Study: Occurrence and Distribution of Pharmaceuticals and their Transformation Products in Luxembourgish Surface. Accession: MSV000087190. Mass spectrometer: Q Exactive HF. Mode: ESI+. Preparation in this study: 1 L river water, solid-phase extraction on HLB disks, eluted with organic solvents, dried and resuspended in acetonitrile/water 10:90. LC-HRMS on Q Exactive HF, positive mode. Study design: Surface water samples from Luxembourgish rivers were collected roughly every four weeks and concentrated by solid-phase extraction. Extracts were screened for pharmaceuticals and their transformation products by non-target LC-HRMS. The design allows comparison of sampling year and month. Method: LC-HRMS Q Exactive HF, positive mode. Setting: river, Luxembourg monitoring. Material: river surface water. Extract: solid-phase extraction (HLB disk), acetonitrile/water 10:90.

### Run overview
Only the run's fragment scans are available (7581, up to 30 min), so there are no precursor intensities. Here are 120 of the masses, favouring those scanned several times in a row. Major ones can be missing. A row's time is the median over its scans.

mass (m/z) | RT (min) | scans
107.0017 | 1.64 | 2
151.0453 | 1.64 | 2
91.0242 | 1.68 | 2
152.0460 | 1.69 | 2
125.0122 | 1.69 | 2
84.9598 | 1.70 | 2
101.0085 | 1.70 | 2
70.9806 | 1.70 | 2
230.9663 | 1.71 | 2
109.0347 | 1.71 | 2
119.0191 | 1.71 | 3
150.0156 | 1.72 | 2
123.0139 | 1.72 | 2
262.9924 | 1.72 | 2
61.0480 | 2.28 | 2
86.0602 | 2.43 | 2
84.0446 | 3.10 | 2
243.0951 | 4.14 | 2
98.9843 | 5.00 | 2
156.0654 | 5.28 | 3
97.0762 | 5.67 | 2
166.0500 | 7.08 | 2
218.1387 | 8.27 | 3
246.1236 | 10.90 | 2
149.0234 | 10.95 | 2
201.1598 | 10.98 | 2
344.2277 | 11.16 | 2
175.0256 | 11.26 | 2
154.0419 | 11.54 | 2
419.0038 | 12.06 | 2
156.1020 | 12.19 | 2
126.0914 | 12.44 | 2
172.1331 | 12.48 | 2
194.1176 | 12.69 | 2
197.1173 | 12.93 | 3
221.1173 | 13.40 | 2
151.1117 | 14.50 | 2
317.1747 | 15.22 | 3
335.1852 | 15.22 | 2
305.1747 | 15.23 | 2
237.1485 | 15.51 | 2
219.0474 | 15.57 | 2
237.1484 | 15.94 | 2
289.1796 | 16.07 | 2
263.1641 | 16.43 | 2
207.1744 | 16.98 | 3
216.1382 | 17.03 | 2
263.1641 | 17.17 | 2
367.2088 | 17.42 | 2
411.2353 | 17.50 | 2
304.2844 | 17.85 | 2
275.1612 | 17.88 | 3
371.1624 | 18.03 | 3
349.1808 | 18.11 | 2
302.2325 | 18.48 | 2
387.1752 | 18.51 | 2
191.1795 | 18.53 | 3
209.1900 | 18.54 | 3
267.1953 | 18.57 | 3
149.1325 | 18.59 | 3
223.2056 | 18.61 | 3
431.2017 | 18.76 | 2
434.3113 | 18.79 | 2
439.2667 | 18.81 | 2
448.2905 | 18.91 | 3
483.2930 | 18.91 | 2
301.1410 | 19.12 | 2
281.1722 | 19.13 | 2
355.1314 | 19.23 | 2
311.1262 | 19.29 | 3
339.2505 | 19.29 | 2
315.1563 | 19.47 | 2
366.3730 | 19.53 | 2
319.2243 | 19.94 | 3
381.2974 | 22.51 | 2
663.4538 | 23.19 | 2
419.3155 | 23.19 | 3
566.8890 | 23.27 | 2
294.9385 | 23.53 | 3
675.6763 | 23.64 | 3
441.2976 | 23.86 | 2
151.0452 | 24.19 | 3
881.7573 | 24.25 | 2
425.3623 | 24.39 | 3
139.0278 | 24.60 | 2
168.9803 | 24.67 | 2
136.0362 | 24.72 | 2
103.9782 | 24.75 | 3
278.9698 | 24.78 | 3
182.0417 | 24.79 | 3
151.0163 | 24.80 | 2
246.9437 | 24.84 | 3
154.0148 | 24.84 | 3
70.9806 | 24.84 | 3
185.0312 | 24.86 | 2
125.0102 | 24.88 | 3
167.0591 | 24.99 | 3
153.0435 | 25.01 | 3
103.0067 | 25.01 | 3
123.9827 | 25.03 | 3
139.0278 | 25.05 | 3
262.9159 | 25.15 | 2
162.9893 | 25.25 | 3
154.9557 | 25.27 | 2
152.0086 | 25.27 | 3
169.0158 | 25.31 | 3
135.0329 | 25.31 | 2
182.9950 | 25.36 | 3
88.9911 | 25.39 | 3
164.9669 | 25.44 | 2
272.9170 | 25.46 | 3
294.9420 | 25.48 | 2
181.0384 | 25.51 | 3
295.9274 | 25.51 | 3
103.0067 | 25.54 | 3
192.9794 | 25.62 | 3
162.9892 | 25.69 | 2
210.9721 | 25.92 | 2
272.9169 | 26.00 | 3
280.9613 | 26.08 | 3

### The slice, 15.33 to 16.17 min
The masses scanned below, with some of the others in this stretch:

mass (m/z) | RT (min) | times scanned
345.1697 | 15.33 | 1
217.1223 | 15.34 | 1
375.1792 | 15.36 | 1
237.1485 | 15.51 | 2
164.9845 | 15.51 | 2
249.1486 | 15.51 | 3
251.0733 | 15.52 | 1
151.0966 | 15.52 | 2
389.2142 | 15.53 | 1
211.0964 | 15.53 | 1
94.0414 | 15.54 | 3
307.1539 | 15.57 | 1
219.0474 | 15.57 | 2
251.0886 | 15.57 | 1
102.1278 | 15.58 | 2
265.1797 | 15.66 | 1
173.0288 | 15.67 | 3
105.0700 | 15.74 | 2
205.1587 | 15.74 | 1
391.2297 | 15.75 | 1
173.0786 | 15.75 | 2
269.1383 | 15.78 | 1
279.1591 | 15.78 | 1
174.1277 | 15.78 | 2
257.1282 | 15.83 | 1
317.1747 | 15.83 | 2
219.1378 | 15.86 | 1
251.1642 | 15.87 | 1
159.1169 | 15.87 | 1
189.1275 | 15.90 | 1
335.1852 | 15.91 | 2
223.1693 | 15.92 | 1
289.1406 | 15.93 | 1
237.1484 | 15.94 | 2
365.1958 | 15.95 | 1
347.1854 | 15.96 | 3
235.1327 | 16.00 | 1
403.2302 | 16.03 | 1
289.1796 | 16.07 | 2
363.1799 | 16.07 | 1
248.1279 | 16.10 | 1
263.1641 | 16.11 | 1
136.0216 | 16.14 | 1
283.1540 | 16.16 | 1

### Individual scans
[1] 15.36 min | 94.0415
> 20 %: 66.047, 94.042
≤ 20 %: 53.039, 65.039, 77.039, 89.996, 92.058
Losses from the precursor: CO to 66.047. Fragments with one fitting formula: 77.039 C6H5+, 65.039 C5H5+, 53.039 C4H5+.

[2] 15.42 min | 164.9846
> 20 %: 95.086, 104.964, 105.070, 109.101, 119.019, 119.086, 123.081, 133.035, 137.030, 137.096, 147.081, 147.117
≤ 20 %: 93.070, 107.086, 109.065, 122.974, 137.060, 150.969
Likely iron adduct ion: FeC3H9O4+. This scan alone may not settle the call.

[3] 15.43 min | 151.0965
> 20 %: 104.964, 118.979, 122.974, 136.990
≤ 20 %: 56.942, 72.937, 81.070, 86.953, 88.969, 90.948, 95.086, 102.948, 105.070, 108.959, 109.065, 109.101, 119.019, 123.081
Ion C6H15O4+, likely [M+H]+ of C6H14O4; structure open. Much of the strong signal is not assigned to this ion.

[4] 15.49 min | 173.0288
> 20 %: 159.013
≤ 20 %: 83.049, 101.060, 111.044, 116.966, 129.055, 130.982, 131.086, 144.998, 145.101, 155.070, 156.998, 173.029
Fragments with one fitting formula: 111.044 C6H7O2+, 101.060 C5H9O2+.

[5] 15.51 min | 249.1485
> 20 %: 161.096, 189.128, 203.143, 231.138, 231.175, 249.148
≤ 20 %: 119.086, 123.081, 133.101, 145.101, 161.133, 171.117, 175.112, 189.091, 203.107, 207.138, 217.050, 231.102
Ion C15H21O3+, likely [M+H]+ of C15H20O3; structure open. Class: Prenol lipids.
Peak formulas, by exact mass: 249.148 C15H21O3+ (precursor); 231.138 C15H19O2+ (H2O lost); 207.138 C13H19O2+ (C2H2O lost); 203.143 C14H19O+ (CH2O2 lost); 203.107 C13H15O2+ (C2H6O lost); 189.128 C13H17O+ (C2H4O2 lost); 189.091 C12H13O2+ (C3H8O lost); 175.112 C12H15O+ (C3H6O2 lost); 171.117 C13H15+ (C2H6O3 lost); 161.133 C12H17+ (C3H4O3 lost); 161.096 C11H13O+ (C4H8O2 lost); 145.101 C11H13+; 133.101 C10H13+; 123.081 C8H11O+; 119.086 C9H11+

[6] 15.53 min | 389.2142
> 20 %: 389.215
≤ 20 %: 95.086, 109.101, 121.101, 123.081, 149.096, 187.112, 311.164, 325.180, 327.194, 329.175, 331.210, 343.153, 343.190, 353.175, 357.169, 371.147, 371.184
Tentative composition C17H34NaO8+. Another ion of the same compound would help confirm this.

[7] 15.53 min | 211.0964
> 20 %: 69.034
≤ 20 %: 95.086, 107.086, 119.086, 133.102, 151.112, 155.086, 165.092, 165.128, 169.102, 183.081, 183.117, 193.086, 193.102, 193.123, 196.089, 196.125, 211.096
Composition C11H15O4+; not identified further.
Peak formulas, by exact mass: 211.096 C11H15O4+ (precursor); 69.034 C4H5O+

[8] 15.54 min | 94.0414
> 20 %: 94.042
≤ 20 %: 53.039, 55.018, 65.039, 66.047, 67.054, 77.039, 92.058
Losses from the precursor: CO to 66.047. Fragments with one fitting formula: 65.039 C5H5+, 53.039 C4H5+.

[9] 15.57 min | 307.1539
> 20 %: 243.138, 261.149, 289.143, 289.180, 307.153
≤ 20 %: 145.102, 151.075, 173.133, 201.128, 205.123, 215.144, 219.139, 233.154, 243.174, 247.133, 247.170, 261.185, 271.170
Ion C17H23O5+, likely [M+H]+ of C17H22O5; structure open.
Peak formulas, by exact mass: 307.153 C17H23O5+ (precursor); 289.143 C17H21O4+ (H2O lost); 261.149 C16H21O3+ (CH2O2 lost); 247.133 C15H19O3+ (C2H4O2 lost); 243.138 C16H19O2+ (CH2O2 + H2O lost); 233.154 C15H21O2+ (C2H2O3 lost); 219.139 C14H19O2+ (C3H4O3 lost); 215.144 C15H19O+ (C2H4O4 lost); 205.123 C13H17O2+; 201.128 C14H17O+; 173.133 C13H17+; 151.075 C9H11O2+; 145.102 C11H13+

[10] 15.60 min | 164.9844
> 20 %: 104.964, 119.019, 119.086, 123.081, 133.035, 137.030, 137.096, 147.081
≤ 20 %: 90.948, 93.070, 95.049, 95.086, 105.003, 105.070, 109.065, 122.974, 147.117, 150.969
Likely iron adduct ion: FeC3H9O4+. This scan alone may not settle the call.

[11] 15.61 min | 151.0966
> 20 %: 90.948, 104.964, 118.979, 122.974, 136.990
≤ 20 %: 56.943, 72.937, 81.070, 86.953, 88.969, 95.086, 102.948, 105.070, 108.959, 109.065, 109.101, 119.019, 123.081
Ion C6H15O4+, likely [M+H]+ of C6H14O4; structure open. Much of the strong signal is not assigned to this ion.

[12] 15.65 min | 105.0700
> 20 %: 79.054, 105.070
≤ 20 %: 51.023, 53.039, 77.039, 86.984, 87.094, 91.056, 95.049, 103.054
Composition C8H9+; not identified further.

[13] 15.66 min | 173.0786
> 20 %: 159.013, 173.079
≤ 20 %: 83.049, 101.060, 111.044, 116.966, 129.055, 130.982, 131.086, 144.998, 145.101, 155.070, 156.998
Tentative composition C6H14NaO4+. Another ion of the same compound would help confirm this.

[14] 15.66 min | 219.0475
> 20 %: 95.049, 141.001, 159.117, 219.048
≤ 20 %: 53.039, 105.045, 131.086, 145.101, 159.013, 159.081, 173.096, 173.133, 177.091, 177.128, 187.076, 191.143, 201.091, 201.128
Likely Diphenylsulfone, O=S(=O)(c1ccccc1)c1ccccc1 (C12H10O2S, [M+H]+). Class: Benzene and substituted derivatives.
Peak formulas, by exact mass: 219.048 C12H11O2S+ (precursor); 187.076 C12H11O2+ (S lost); 159.081 C11H11O+ (COS lost); 141.001 C6H5O2S+ from *S(=O)(=O)c1ccccc1; 131.086 C10H11+ (C2O2S lost); 95.049 C6H7O+; 53.039 C4H5+
Chance of each structure for C12H10O2S [M+H]+: Diphenylsulfone, O=S(=O)(c1ccccc1)c1ccccc1: 78%; other: 22%

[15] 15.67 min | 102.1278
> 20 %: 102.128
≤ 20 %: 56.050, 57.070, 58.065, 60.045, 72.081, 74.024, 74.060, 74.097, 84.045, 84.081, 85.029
Tentatively Triethylamine, CCN(CC)CC (C6H15N, [M+H]+).
Peak formulas, by exact mass: 102.128 C6H16N+ (precursor); 74.097 C4H12N+ (C2H4 lost); 72.081 C4H10N+ (C2H6 lost); 58.065 C3H8N+ (C3H8 lost); 57.070 C4H9+ (C2H7N lost)
Chance of each structure for C6H15N [M+H]+: Triethylamine, CCN(CC)CC: 55%; other: 45%

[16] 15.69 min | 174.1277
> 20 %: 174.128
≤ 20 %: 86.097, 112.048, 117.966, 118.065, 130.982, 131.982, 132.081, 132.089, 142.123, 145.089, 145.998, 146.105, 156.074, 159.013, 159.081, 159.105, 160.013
Ion C12H16N+, likely [M+H]+ of C12H15N; structure open.

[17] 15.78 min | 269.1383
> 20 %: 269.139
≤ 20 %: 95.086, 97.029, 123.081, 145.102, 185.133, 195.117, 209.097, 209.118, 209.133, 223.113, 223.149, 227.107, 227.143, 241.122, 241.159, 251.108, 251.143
Tentative composition C14H21O5+. This spectrum alone may not be enough to confirm it.

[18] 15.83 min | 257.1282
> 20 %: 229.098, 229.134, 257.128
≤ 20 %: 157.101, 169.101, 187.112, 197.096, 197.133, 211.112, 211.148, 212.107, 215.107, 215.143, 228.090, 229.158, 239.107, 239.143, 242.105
Composition C15H17N2O2+; not identified further.
Peak formulas, by exact mass: 257.128 C15H17N2O2+ (precursor); 242.105 C14H14N2O2+•; 229.134 C14H17N2O+ (CO lost); 229.098 C13H13N2O2+ (C2H4 lost); 228.090 C13H12N2O2+•; 215.107 C14H15O2+ (CH2N2 lost); 212.107 C14H14NO+ (CH3NO lost); 197.096 C14H13O+ (CH4N2O lost); 187.112 C13H15O+ (C2H2N2O lost); 169.101 C13H13+ (C2H4N2O2 lost); 157.101 C12H13+

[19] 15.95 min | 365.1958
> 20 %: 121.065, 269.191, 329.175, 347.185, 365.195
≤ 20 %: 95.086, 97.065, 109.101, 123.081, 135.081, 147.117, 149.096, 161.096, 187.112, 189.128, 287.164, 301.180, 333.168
Ion C20H29O6+, likely [M+H]+ of C20H28O6; structure open.
Peak formulas, by exact mass: 365.195 C20H29O6+ (precursor); 347.185 C20H27O5+ (H2O lost); 329.175 C20H25O4+ (2 H2O lost); 301.180 C19H25O3+ (CH2O2 + H2O lost); 287.164 C18H23O3+ (C2H6O3 lost); 269.191 C19H25O+ (CH4O5 lost); 189.128 C13H17O+; 187.112 C13H15O+; 161.096 C11H13O+; 149.096 C10H13O+; 147.117 C11H15+; 135.081 C9H11O+; 123.081 C8H11O+; 121.065 C8H9O+; 109.101 C8H13+; 97.065 C6H9O+; 95.086 C7H11+
Chance of each structure for C20H28O6 [M+H]+: Amarolide, CC1CC(O)C(=O)C2(C)C1CC1OC(=O)CC3C(C)C(=O)C(O)C2C13C: 16%; CC1=CC(=O)C(O)C2(C)C1CC1OC(=O)C3C(C)C(O)C(O)C2(C)C13C: 4%; CC1CC2OC(=O)C3(C)C(=O)CCC(C)(C23)C12CCC1(COC(O)C1)O2: 4%; other: 76%

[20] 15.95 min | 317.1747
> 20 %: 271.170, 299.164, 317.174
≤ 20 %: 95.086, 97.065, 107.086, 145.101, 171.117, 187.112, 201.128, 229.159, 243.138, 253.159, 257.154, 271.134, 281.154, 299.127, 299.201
Composition C19H25O4+; not identified further.
Peak formulas, by exact mass: 317.174 C19H25O4+ (precursor); 299.164 C19H23O3+ (H2O lost); 281.154 C19H21O2+ (2 H2O lost); 271.170 C18H23O2+ (CH2O2 lost); 271.134 C17H19O3+ (C2H6O lost); 257.154 C17H21O2+ (C2H4O2 lost); 253.159 C18H21O+ (CH2O2 + H2O lost); 243.138 C16H19O2+ (C3H6O2 lost); 229.159 C16H21O+ (C3H4O3 lost); 201.128 C14H17O+; 187.112 C13H15O+; 171.117 C13H15+; 145.101 C11H13+; 107.086 C8H11+; 97.065 C6H9O+; 95.086 C7H11+

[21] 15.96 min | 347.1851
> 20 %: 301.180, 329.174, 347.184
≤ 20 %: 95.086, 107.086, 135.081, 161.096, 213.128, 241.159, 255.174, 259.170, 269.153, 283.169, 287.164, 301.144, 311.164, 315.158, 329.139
Composition C20H27O5+; not identified further.
Peak formulas, by exact mass: 347.184 C20H27O5+ (precursor); 329.174 C20H25O4+ (H2O lost); 311.164 C20H23O3+ (2 H2O lost); 301.180 C19H25O3+ (CH2O2 lost); 301.144 C18H21O4+ (C2H6O lost); 287.164 C18H23O3+ (C2H4O2 lost); 283.169 C19H23O2+ (CH2O2 + H2O lost); 269.153 C18H21O2+ (C2H6O3 lost); 259.170 C17H23O2+ (C3H4O3 lost); 255.174 C18H23O+ (C2H4O4 lost); 241.159 C17H21O+; 213.128 C15H17O+; 161.096 C11H13O+; 135.081 C9H11O+; 107.086 C8H11+; 95.086 C7H11+

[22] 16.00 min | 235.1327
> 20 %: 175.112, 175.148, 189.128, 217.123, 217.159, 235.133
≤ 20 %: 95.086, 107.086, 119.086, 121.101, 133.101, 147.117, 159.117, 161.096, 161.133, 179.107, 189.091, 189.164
Composition C14H19O3+; not identified further.
Peak formulas, by exact mass: 235.133 C14H19O3+ (precursor); 217.123 C14H17O2+ (H2O lost); 189.128 C13H17O+ (CH2O2 lost); 189.091 C12H13O2+ (C2H6O lost); 179.107 C11H15O2+ (C3H4O lost); 175.112 C12H15O+ (C2H4O2 lost); 161.133 C12H17+ (C2H2O3 lost); 161.096 C11H13O+ (C3H6O2 lost); 159.117 C12H15+ (C2H4O3 lost); 147.117 C11H15+ (C3H4O3 lost); 133.101 C10H13+; 121.101 C9H13+; 119.086 C9H11+; 107.086 C8H11+; 95.086 C7H11+

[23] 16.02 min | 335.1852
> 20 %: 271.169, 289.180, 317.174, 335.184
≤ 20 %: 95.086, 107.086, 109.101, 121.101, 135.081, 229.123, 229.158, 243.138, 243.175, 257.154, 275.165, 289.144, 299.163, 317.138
Composition C19H27O5+; not identified further.
Peak formulas, by exact mass: 335.184 C19H27O5+ (precursor); 317.174 C19H25O4+ (H2O lost); 299.163 C19H23O3+ (2 H2O lost); 289.180 C18H25O3+ (CH2O2 lost); 289.144 C17H21O4+ (C2H6O lost); 275.165 C17H23O3+ (C2H4O2 lost); 271.169 C18H23O2+ (CH2O2 + H2O lost); 257.154 C17H21O2+ (C2H6O3 lost); 243.175 C17H23O+ (C2H4O4 lost); 243.138 C16H19O2+ (C3H8O3 lost); 229.158 C16H21O+; 229.123 C15H17O2+; 135.081 C9H11O+; 121.101 C9H13+; 109.101 C8H13+; 107.086 C8H11+; 95.086 C7H11+

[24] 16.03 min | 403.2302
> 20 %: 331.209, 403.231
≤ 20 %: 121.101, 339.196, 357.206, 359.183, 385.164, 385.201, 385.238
Ion C18H36NaO8+, likely [M+Na]+ of C18H36O8; structure open.
Peak formulas, by exact mass: 403.231 C18H36NaO8+ (precursor); 331.209 C15H32NaO6+ (C3H4O2 lost)
Chance of each structure for C18H36O8 [M+Na]+: CCC(C)COCCOCCOCCOCCOCCOCCC(=O)O: 27%; CCCCCOCCOCCOCCOCCOCCOCCC(=O)O: 22%; CC(O)COC(C)COC(C)COC(C)COC(C)COCCC(=O)O: 5%; other: 46%

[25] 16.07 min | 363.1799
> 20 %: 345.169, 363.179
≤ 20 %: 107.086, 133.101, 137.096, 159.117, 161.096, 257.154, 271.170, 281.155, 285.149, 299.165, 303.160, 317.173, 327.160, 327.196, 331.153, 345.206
Ion C20H27O6+, likely [M+H]+ of C20H26O6; structure open.
Peak formulas, by exact mass: 363.179 C20H27O6+ (precursor); 345.169 C20H25O5+ (H2O lost); 327.160 C20H23O4+ (2 H2O lost); 303.160 C18H23O4+ (C2H4O2 lost); 299.165 C19H23O3+ (CH2O2 + H2O lost); 285.149 C18H21O3+ (C2H6O3 lost); 281.155 C19H21O2+; 271.170 C18H23O2+ (C2H4O4 lost); 257.154 C17H21O2+; 161.096 C11H13O+; 159.117 C12H15+; 137.096 C9H13O+; 133.101 C10H13+; 107.086 C8H11+

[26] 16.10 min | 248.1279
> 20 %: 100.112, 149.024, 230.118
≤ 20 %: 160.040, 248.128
Ion C14H18NO3+, likely [M+H]+ of C14H17NO3; structure open.
Peak formulas, by exact mass: 248.128 C14H18NO3+ (precursor); 230.118 C14H16NO2+ (H2O lost); 160.040 C9H6NO2+ (C5H12O lost); 149.024 C8H5O3+ (C6H13N lost); 100.112 C6H14N+
Chance of each structure for C14H17NO3 [M+H]+: 2-(azepane-1-carbonyl)benzoic acid, O=C(O)c1ccccc1C(=O)N1CCCCCC1: 29%; 2-(4-methylpiperidine-1-carbonyl)benzoic acid, CC1CCN(C(=O)c2ccccc2C(=O)O)CC1: 18%; 2-(3-methylpiperidine-1-carbonyl)benzoic acid, CC1CCCN(C(=O)c2ccccc2C(=O)O)C1: 3%; other: 50%

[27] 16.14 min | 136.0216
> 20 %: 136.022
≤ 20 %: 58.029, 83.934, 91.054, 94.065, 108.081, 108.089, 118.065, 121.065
Tentative composition C7H6NS+.

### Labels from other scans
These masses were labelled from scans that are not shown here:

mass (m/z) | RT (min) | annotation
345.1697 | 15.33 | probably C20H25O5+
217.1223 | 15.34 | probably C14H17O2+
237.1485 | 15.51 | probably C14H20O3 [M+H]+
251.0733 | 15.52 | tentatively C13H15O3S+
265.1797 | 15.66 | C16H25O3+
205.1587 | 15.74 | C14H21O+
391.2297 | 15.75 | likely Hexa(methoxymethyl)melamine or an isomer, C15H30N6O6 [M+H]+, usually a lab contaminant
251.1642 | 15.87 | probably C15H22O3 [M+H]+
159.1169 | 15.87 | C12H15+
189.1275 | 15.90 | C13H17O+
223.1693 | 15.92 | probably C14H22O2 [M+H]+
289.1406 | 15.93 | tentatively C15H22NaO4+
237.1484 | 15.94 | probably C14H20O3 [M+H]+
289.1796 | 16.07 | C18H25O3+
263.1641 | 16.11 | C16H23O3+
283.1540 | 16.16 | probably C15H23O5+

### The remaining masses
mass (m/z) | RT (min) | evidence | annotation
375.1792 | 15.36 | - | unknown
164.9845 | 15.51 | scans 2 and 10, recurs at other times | probably an iron adduct ion (perhaps background, or a peak's tail)
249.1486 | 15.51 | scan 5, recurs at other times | probably C15H20O3 [M+H]+ (perhaps background, or a peak's tail)
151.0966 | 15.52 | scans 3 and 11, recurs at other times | probably C6H14O4 [M+H]+ (the spectrum may be mixed) (perhaps background, or a peak's tail)
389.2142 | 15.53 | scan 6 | tentatively C17H34NaO8+
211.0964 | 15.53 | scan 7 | C11H15O4+
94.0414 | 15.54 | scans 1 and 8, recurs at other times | unknown (perhaps background, or a peak's tail)
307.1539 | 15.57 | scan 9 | probably C17H22O5 [M+H]+
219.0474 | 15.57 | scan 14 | likely Diphenylsulfone, C12H10O2S [M+H]+, usually a lab contaminant
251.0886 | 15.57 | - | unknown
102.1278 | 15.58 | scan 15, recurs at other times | tentatively Triethylamine, C6H15N [M+H]+, usually a lab contaminant (perhaps background, or a peak's tail)
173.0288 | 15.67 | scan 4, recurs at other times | unknown (perhaps background, or a peak's tail)
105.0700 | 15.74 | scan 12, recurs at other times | probably C8H9+ (perhaps background, or a peak's tail)
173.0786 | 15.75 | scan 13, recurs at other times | tentatively C6H14NaO4+ (perhaps background, or a peak's tail)
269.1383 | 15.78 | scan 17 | tentatively C14H21O5+
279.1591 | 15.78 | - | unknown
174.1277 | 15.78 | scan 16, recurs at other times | probably C12H15N [M+H]+ (perhaps background, or a peak's tail)
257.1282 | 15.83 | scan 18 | C15H17N2O2+
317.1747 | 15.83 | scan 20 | C19H25O4+
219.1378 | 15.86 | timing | probably [M+H-H2O]+ of the molecule that gives 237.1484 (C14H20O3)
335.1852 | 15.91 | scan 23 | C19H27O5+
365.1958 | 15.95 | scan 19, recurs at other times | probably C20H28O6 [M+H]+ (perhaps background, or a peak's tail)
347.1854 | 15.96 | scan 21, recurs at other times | C20H27O5+ (perhaps background, or a peak's tail)
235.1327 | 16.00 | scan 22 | C14H19O3+
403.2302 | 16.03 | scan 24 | probably C18H36O8 [M+Na]+
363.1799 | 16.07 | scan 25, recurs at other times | probably C20H26O6 [M+H]+ (perhaps background, or a peak's tail)
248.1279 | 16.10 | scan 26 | probably C14H17NO3 [M+H]+
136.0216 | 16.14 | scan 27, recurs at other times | tentatively C7H6NS+ (perhaps background, or a peak's tail)

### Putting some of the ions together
- At 15.94 min, 2 masses probably come from one molecule, C14H20O3: 237.1484 [M+H]+ and 219.1378 [M+H-H2O]+.